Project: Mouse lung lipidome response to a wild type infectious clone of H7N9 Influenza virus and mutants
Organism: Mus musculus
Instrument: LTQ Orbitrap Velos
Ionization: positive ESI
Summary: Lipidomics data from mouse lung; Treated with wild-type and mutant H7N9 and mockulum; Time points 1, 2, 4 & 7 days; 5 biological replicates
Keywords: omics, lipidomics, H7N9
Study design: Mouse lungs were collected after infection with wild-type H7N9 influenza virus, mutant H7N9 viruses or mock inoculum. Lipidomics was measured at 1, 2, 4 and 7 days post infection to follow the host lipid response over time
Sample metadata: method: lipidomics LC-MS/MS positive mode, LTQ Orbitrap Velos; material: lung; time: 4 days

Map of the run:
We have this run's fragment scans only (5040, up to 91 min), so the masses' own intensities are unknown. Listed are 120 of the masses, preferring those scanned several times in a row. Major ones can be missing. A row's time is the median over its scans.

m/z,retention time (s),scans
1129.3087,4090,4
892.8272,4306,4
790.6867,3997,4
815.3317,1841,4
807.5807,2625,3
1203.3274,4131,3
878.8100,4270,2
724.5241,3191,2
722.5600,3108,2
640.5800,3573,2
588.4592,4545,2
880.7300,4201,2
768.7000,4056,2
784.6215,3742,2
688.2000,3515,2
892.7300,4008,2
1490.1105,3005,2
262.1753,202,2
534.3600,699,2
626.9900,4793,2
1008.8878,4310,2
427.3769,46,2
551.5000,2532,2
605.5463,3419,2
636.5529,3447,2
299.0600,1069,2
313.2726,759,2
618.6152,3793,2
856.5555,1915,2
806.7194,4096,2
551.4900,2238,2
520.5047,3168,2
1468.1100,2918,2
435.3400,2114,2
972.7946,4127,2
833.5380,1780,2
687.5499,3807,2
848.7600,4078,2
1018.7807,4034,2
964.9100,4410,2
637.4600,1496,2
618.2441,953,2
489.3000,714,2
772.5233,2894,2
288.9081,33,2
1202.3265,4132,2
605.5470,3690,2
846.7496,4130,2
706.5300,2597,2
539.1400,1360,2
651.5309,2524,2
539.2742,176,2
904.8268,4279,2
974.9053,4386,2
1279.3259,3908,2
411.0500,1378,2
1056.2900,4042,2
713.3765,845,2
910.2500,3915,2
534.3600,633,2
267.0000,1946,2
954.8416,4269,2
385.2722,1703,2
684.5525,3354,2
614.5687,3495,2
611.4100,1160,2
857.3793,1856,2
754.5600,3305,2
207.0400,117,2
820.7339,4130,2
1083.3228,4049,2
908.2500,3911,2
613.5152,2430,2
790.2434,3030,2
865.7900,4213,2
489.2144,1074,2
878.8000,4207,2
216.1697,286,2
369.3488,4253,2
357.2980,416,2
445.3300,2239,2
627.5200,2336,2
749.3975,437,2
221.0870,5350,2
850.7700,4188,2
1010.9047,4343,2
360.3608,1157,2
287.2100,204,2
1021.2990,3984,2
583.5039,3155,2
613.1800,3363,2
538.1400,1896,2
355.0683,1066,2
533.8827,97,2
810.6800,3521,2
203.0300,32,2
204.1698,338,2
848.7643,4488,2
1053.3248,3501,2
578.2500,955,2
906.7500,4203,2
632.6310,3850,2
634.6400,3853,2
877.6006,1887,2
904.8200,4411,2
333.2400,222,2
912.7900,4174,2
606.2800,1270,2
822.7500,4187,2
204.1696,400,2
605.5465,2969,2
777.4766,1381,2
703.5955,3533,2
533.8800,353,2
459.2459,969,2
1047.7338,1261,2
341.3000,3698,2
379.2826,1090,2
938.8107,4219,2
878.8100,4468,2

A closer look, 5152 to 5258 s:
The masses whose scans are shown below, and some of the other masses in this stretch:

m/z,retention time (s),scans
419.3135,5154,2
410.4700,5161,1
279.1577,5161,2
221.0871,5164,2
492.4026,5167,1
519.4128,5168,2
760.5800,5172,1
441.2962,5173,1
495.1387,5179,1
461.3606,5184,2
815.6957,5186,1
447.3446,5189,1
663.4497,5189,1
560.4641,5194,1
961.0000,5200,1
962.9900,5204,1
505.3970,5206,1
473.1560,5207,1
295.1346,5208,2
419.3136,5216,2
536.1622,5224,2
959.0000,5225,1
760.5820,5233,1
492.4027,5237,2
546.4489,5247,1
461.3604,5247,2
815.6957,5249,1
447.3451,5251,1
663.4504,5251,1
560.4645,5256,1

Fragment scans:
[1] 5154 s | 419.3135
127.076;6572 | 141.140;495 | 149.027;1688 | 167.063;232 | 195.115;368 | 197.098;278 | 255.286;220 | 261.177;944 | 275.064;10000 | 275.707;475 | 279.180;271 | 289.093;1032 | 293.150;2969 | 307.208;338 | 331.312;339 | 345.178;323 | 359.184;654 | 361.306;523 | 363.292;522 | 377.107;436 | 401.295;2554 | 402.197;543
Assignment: Ion formula probably C26H43O4+. Some main peaks are unassigned, so the spectrum may be mixed.

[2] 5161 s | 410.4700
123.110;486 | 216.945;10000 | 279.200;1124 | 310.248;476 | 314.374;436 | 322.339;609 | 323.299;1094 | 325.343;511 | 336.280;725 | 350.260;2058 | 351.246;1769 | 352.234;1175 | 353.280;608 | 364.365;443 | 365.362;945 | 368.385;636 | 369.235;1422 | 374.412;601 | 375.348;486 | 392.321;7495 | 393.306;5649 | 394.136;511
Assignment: Ion formula probably C28H60N+. Some main peaks are unassigned, so the spectrum may be mixed.

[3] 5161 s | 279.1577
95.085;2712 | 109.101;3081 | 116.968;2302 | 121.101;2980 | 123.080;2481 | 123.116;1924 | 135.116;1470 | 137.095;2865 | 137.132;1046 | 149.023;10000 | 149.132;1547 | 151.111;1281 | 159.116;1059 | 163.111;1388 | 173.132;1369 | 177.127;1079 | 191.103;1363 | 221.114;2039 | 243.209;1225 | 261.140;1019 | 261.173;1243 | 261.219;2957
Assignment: C16H23O4+; most likely C16H22O4 as [M+H]+. No structure assigned. (p = 0.84).
Chance of each structure for C16H22O4 [M+H]+:
  Dibutyl phthalate, CCCCOC(=O)c1ccccc1C(=O)OCCCC (20%)
  Diisobutyl phthalate, CC(C)COC(=O)c1ccccc1C(=O)OCC(C)C (4%)
  MEHP, CCCCC(CC)COC(=O)c1ccccc1C(=O)O (4%)
  other (72%)
Annotated peaks:
  177.127 C12H17O+
  173.132 C13H17+
  163.111 C11H15O+
  159.116 C12H15+
  151.111 C10H15O+
  149.132 C11H17+
  149.023 C8H5O3+
  137.132 C10H17+
  137.095 C9H13O+
  135.116 C10H15+
  123.116 C9H15+
  123.080 C8H11O+
  121.101 C9H13+
  109.101 C8H13+
  95.085 C7H11+

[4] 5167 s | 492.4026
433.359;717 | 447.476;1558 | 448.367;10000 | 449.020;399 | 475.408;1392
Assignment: Ion formula probably C30H54NO4+. A better scan would help confirm this. Some main peaks are unassigned, so the spectrum may be mixed.

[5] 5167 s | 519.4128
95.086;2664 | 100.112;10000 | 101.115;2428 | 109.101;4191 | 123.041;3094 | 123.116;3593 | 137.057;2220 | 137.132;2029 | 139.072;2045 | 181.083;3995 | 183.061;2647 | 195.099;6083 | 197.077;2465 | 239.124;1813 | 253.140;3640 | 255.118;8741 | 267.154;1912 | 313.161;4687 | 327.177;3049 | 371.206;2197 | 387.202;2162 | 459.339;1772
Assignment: Small ions: 137.132 C10H17+, 123.116 C9H15+, 109.101 C8H13+, 100.112 C6H14N+, 95.086 C7H11+.

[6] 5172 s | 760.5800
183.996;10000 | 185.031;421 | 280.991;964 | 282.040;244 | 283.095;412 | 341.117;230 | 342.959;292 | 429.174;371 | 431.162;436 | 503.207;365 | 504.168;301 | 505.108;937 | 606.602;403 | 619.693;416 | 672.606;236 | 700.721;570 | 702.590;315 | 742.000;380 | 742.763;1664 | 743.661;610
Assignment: The ion is C42H83NO8P+. A better scan would help confirm this.

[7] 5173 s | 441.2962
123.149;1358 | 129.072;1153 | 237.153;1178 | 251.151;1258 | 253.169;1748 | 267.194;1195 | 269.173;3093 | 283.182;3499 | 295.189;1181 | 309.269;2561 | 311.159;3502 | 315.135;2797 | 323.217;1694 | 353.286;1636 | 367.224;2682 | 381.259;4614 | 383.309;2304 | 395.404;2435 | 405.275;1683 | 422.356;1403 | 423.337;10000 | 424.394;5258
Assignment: Ion formula probably C26H42NaO4+. A better scan would help confirm this.

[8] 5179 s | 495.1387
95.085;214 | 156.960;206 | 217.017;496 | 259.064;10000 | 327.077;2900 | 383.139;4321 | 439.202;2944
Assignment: Tentative formulas, best first: C20H28N2NaO9S+ 0.24.

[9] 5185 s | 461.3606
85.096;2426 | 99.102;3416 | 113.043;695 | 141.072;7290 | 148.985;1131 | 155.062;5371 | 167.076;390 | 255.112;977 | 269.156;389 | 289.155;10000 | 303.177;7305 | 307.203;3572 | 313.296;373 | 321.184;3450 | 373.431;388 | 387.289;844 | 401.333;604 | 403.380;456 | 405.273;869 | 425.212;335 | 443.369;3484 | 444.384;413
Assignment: The ion is C29H49O4+. A better scan would help confirm this. Some main peaks are unassigned, so the spectrum may be mixed.

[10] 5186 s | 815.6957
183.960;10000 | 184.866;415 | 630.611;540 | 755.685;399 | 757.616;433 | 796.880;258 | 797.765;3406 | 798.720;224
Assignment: Ion formula probably C47H96N2O6P+. A better scan would help confirm this. Some main peaks are unassigned, so the spectrum may be mixed.

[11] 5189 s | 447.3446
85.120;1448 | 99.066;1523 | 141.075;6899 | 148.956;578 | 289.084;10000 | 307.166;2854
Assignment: Ion formula probably C28H47O4+. A better scan would help confirm this. Some main peaks are unassigned, so the spectrum may be mixed.

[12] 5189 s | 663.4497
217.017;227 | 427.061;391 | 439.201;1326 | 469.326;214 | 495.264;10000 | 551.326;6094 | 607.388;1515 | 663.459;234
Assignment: [M+H]+ of C42H63O4P, probably Tris(2,4-di-tert-butylphenyl)phosphate, CC(C)(C)c1ccc(OP(=O)(Oc2ccc(C(C)(C)C)cc2C(C)(C)C)Oc2ccc(C(C)(C)C)cc2C(C)(C)C)c(C(C)(C)C)c1. (p = 0.80). Likely class: Organic phosphoric acids and derivatives.
Chance of each structure for C42H63O4P [M+H]+:
  Tris(2,4-di-tert-butylphenyl)phosphate, CC(C)(C)c1ccc(OP(=O)(Oc2ccc(C(C)(C)C)cc2C(C)(C)C)Oc2ccc(C(C)(C)C)cc2C(C)(C)C)c(C(C)(C)C)c1 (80%)
  tris(3,5-ditert-butylphenyl) phosphate, CC(C)(C)c1cc(OP(=O)(Oc2cc(C(C)(C)C)cc(C(C)(C)C)c2)Oc2cc(C(C)(C)C)cc(C(C)(C)C)c2)cc(C(C)(C)C)c1 (4%)
  other (16%)
Annotated peaks:
  663.459 precursor
  607.388 C38H56O4P+
  551.326 C34H48O4P+
  495.264 C30H40O4P+
  439.201 C26H32O4P+

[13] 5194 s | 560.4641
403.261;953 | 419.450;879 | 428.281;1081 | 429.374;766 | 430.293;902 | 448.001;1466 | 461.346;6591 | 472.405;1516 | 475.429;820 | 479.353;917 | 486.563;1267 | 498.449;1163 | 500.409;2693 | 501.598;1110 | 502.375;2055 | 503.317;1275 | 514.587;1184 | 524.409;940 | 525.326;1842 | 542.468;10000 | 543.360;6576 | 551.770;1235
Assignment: Ion formula probably C35H62NO4+. A better scan would help confirm this. Some main peaks are unassigned, so the spectrum may be mixed.

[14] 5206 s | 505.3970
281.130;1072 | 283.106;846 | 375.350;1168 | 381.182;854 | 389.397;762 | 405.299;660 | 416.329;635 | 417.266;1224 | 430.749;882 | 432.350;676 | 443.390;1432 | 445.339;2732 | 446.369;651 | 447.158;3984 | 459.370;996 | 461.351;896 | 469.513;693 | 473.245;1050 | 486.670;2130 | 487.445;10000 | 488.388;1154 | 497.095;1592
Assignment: Ion formula probably C30H53N2O4+. A better scan would help confirm this. Some main peaks are unassigned, so the spectrum may be mixed.

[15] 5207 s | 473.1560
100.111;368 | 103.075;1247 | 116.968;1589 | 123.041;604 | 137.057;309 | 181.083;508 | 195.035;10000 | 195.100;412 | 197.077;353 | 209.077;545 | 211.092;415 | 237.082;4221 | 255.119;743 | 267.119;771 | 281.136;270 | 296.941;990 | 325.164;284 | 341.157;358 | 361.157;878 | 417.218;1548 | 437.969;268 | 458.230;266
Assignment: Small ions: 103.075 C5H11O2+.

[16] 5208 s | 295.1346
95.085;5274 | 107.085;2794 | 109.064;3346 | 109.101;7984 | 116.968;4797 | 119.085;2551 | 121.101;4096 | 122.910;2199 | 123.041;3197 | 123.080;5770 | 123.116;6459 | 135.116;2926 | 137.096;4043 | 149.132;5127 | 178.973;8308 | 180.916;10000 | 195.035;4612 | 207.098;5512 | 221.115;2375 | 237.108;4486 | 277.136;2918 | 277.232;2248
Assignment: Reads as siloxane background ion. A better scan would help confirm this. (p = 0.93)

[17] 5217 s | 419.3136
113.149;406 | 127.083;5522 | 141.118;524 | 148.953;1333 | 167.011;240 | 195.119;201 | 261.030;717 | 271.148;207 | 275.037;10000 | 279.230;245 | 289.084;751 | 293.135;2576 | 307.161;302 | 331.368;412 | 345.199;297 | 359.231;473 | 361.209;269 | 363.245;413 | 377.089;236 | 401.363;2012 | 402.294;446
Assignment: Ion formula probably C26H43O4+. A better scan would help confirm this. Some main peaks are unassigned, so the spectrum may be mixed.

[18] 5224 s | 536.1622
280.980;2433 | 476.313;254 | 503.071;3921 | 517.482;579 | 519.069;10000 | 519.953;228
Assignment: Reads as siloxane background ion. A better scan would help confirm this. (p = 0.93)

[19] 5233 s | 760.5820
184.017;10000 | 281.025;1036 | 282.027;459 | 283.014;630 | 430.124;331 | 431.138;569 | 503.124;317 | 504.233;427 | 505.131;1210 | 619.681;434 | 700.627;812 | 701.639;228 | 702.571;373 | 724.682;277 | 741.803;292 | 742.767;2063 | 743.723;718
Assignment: Ion formula probably C42H83NO8P+. A better scan would help confirm this.

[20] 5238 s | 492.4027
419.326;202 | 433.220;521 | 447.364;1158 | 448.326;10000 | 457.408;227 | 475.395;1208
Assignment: Ion formula probably C30H54NO4+. A better scan would help confirm this. Some main peaks are unassigned, so the spectrum may be mixed.

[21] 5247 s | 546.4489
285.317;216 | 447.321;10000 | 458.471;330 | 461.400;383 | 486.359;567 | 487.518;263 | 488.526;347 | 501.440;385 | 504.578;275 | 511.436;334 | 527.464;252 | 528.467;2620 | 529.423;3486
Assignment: Ion formula probably C34H60NO4+. Some main peaks are unassigned, so the spectrum may be mixed.

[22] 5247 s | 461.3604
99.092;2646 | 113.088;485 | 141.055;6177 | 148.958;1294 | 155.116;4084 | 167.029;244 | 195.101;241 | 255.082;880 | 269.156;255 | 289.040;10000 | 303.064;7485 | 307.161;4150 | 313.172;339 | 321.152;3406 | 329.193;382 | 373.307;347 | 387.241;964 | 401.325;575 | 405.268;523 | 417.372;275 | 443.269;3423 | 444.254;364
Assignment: Ion formula probably C29H49O4+. A better scan would help confirm this. Some main peaks are unassigned, so the spectrum may be mixed.

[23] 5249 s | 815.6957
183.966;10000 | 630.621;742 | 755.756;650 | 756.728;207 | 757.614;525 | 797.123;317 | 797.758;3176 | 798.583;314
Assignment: Ion formula probably C47H96N2O6P+.

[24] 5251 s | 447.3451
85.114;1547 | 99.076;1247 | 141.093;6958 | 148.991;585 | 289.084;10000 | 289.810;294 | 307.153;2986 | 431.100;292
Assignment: Ion formula probably C28H47O4+. A better scan would help confirm this. Some main peaks are unassigned, so the spectrum may be mixed.

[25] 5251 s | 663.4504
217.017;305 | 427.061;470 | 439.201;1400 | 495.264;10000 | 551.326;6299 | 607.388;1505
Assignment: [M+H]+ of C42H63O4P, probably Tris(2,4-di-tert-butylphenyl)phosphate, CC(C)(C)c1ccc(OP(=O)(Oc2ccc(C(C)(C)C)cc2C(C)(C)C)Oc2ccc(C(C)(C)C)cc2C(C)(C)C)c(C(C)(C)C)c1. (p = 0.80). Likely class: Organic phosphoric acids and derivatives.
Chance of each structure for C42H63O4P [M+H]+:
  Tris(2,4-di-tert-butylphenyl)phosphate, CC(C)(C)c1ccc(OP(=O)(Oc2ccc(C(C)(C)C)cc2C(C)(C)C)Oc2ccc(C(C)(C)C)cc2C(C)(C)C)c(C(C)(C)C)c1 (80%)
  tris(3,5-ditert-butylphenyl) phosphate, CC(C)(C)c1cc(OP(=O)(Oc2cc(C(C)(C)C)cc(C(C)(C)C)c2)Oc2cc(C(C)(C)C)cc(C(C)(C)C)c2)cc(C(C)(C)C)c1 (4%)
  other (16%)
Annotated peaks:
  607.388 C38H56O4P+
  551.326 C34H48O4P+
  495.264 C30H40O4P+
  439.201 C26H32O4P+

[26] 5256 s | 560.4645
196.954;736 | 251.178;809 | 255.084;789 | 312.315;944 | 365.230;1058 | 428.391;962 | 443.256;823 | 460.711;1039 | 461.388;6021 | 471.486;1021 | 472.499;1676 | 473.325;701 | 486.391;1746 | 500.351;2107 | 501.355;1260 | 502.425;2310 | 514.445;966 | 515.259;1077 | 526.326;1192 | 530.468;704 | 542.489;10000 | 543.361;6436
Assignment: Ion formula probably C35H62NO4+. A better scan would help confirm this. Some main peaks are unassigned, so the spectrum may be mixed.

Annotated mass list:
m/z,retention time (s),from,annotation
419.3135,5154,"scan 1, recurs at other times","tentatively C26H43O4+ (the spectrum may be mixed) (perhaps background, or a peak's tail)"
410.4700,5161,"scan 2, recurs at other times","tentatively C28H60N+ (the spectrum may be mixed) (perhaps background, or a peak's tail)"
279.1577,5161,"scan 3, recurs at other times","probably C16H22O4 [M+H]+ (perhaps background, or a peak's tail)"
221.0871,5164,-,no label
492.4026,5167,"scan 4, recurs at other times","tentatively C30H54NO4+ (the spectrum may be mixed) (perhaps background, or a peak's tail)"
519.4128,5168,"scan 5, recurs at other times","no label (perhaps background, or a peak's tail)"
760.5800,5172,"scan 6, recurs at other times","probably C42H83NO8P+ (perhaps background, or a peak's tail)"
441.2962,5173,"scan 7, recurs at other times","tentatively C26H42NaO4+ (perhaps background, or a peak's tail)"
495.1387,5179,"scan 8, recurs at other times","no label (perhaps background, or a peak's tail)"
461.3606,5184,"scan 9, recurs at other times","probably C29H49O4+ (the spectrum may be mixed) (perhaps background, or a peak's tail)"
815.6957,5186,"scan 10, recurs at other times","tentatively C47H96N2O6P+ (the spectrum may be mixed) (perhaps background, or a peak's tail)"
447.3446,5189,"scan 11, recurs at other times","tentatively C28H47O4+ (the spectrum may be mixed) (perhaps background, or a peak's tail)"
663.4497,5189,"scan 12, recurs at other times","likely Tris(2,4-di-tert-butylphenyl)phosphate, C42H63O4P [M+H]+, usually a lab contaminant (perhaps background, or a peak's tail)"
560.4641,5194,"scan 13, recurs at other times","tentatively C35H62NO4+ (the spectrum may be mixed) (perhaps background, or a peak's tail)"
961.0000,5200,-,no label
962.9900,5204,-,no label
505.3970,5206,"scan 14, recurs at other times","tentatively C30H53N2O4+ (the spectrum may be mixed) (perhaps background, or a peak's tail)"
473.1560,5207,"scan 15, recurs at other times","no label (perhaps background, or a peak's tail)"
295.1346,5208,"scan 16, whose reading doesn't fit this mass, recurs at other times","no label (perhaps background, or a peak's tail)"
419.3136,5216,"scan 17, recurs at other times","tentatively C26H43O4+ (the spectrum may be mixed) (perhaps background, or a peak's tail)"
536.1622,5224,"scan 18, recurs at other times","probably a siloxane background ion (perhaps background, or a peak's tail)"
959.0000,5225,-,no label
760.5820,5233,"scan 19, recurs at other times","tentatively C42H83NO8P+ (perhaps background, or a peak's tail)"
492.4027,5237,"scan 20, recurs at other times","tentatively C30H54NO4+ (the spectrum may be mixed) (perhaps background, or a peak's tail)"
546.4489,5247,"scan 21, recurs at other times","tentatively C34H60NO4+ (the spectrum may be mixed) (perhaps background, or a peak's tail)"
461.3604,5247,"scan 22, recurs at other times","tentatively C29H49O4+ (the spectrum may be mixed) (perhaps background, or a peak's tail)"
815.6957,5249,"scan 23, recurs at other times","tentatively C47H96N2O6P+ (perhaps background, or a peak's tail)"
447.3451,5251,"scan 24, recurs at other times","tentatively C28H47O4+ (the spectrum may be mixed) (perhaps background, or a peak's tail)"
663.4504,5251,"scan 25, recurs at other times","likely Tris(2,4-di-tert-butylphenyl)phosphate, C42H63O4P [M+H]+, usually a lab contaminant (perhaps background, or a peak's tail)"
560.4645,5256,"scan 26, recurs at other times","tentatively C35H62NO4+ (the spectrum may be mixed) (perhaps background, or a peak's tail)"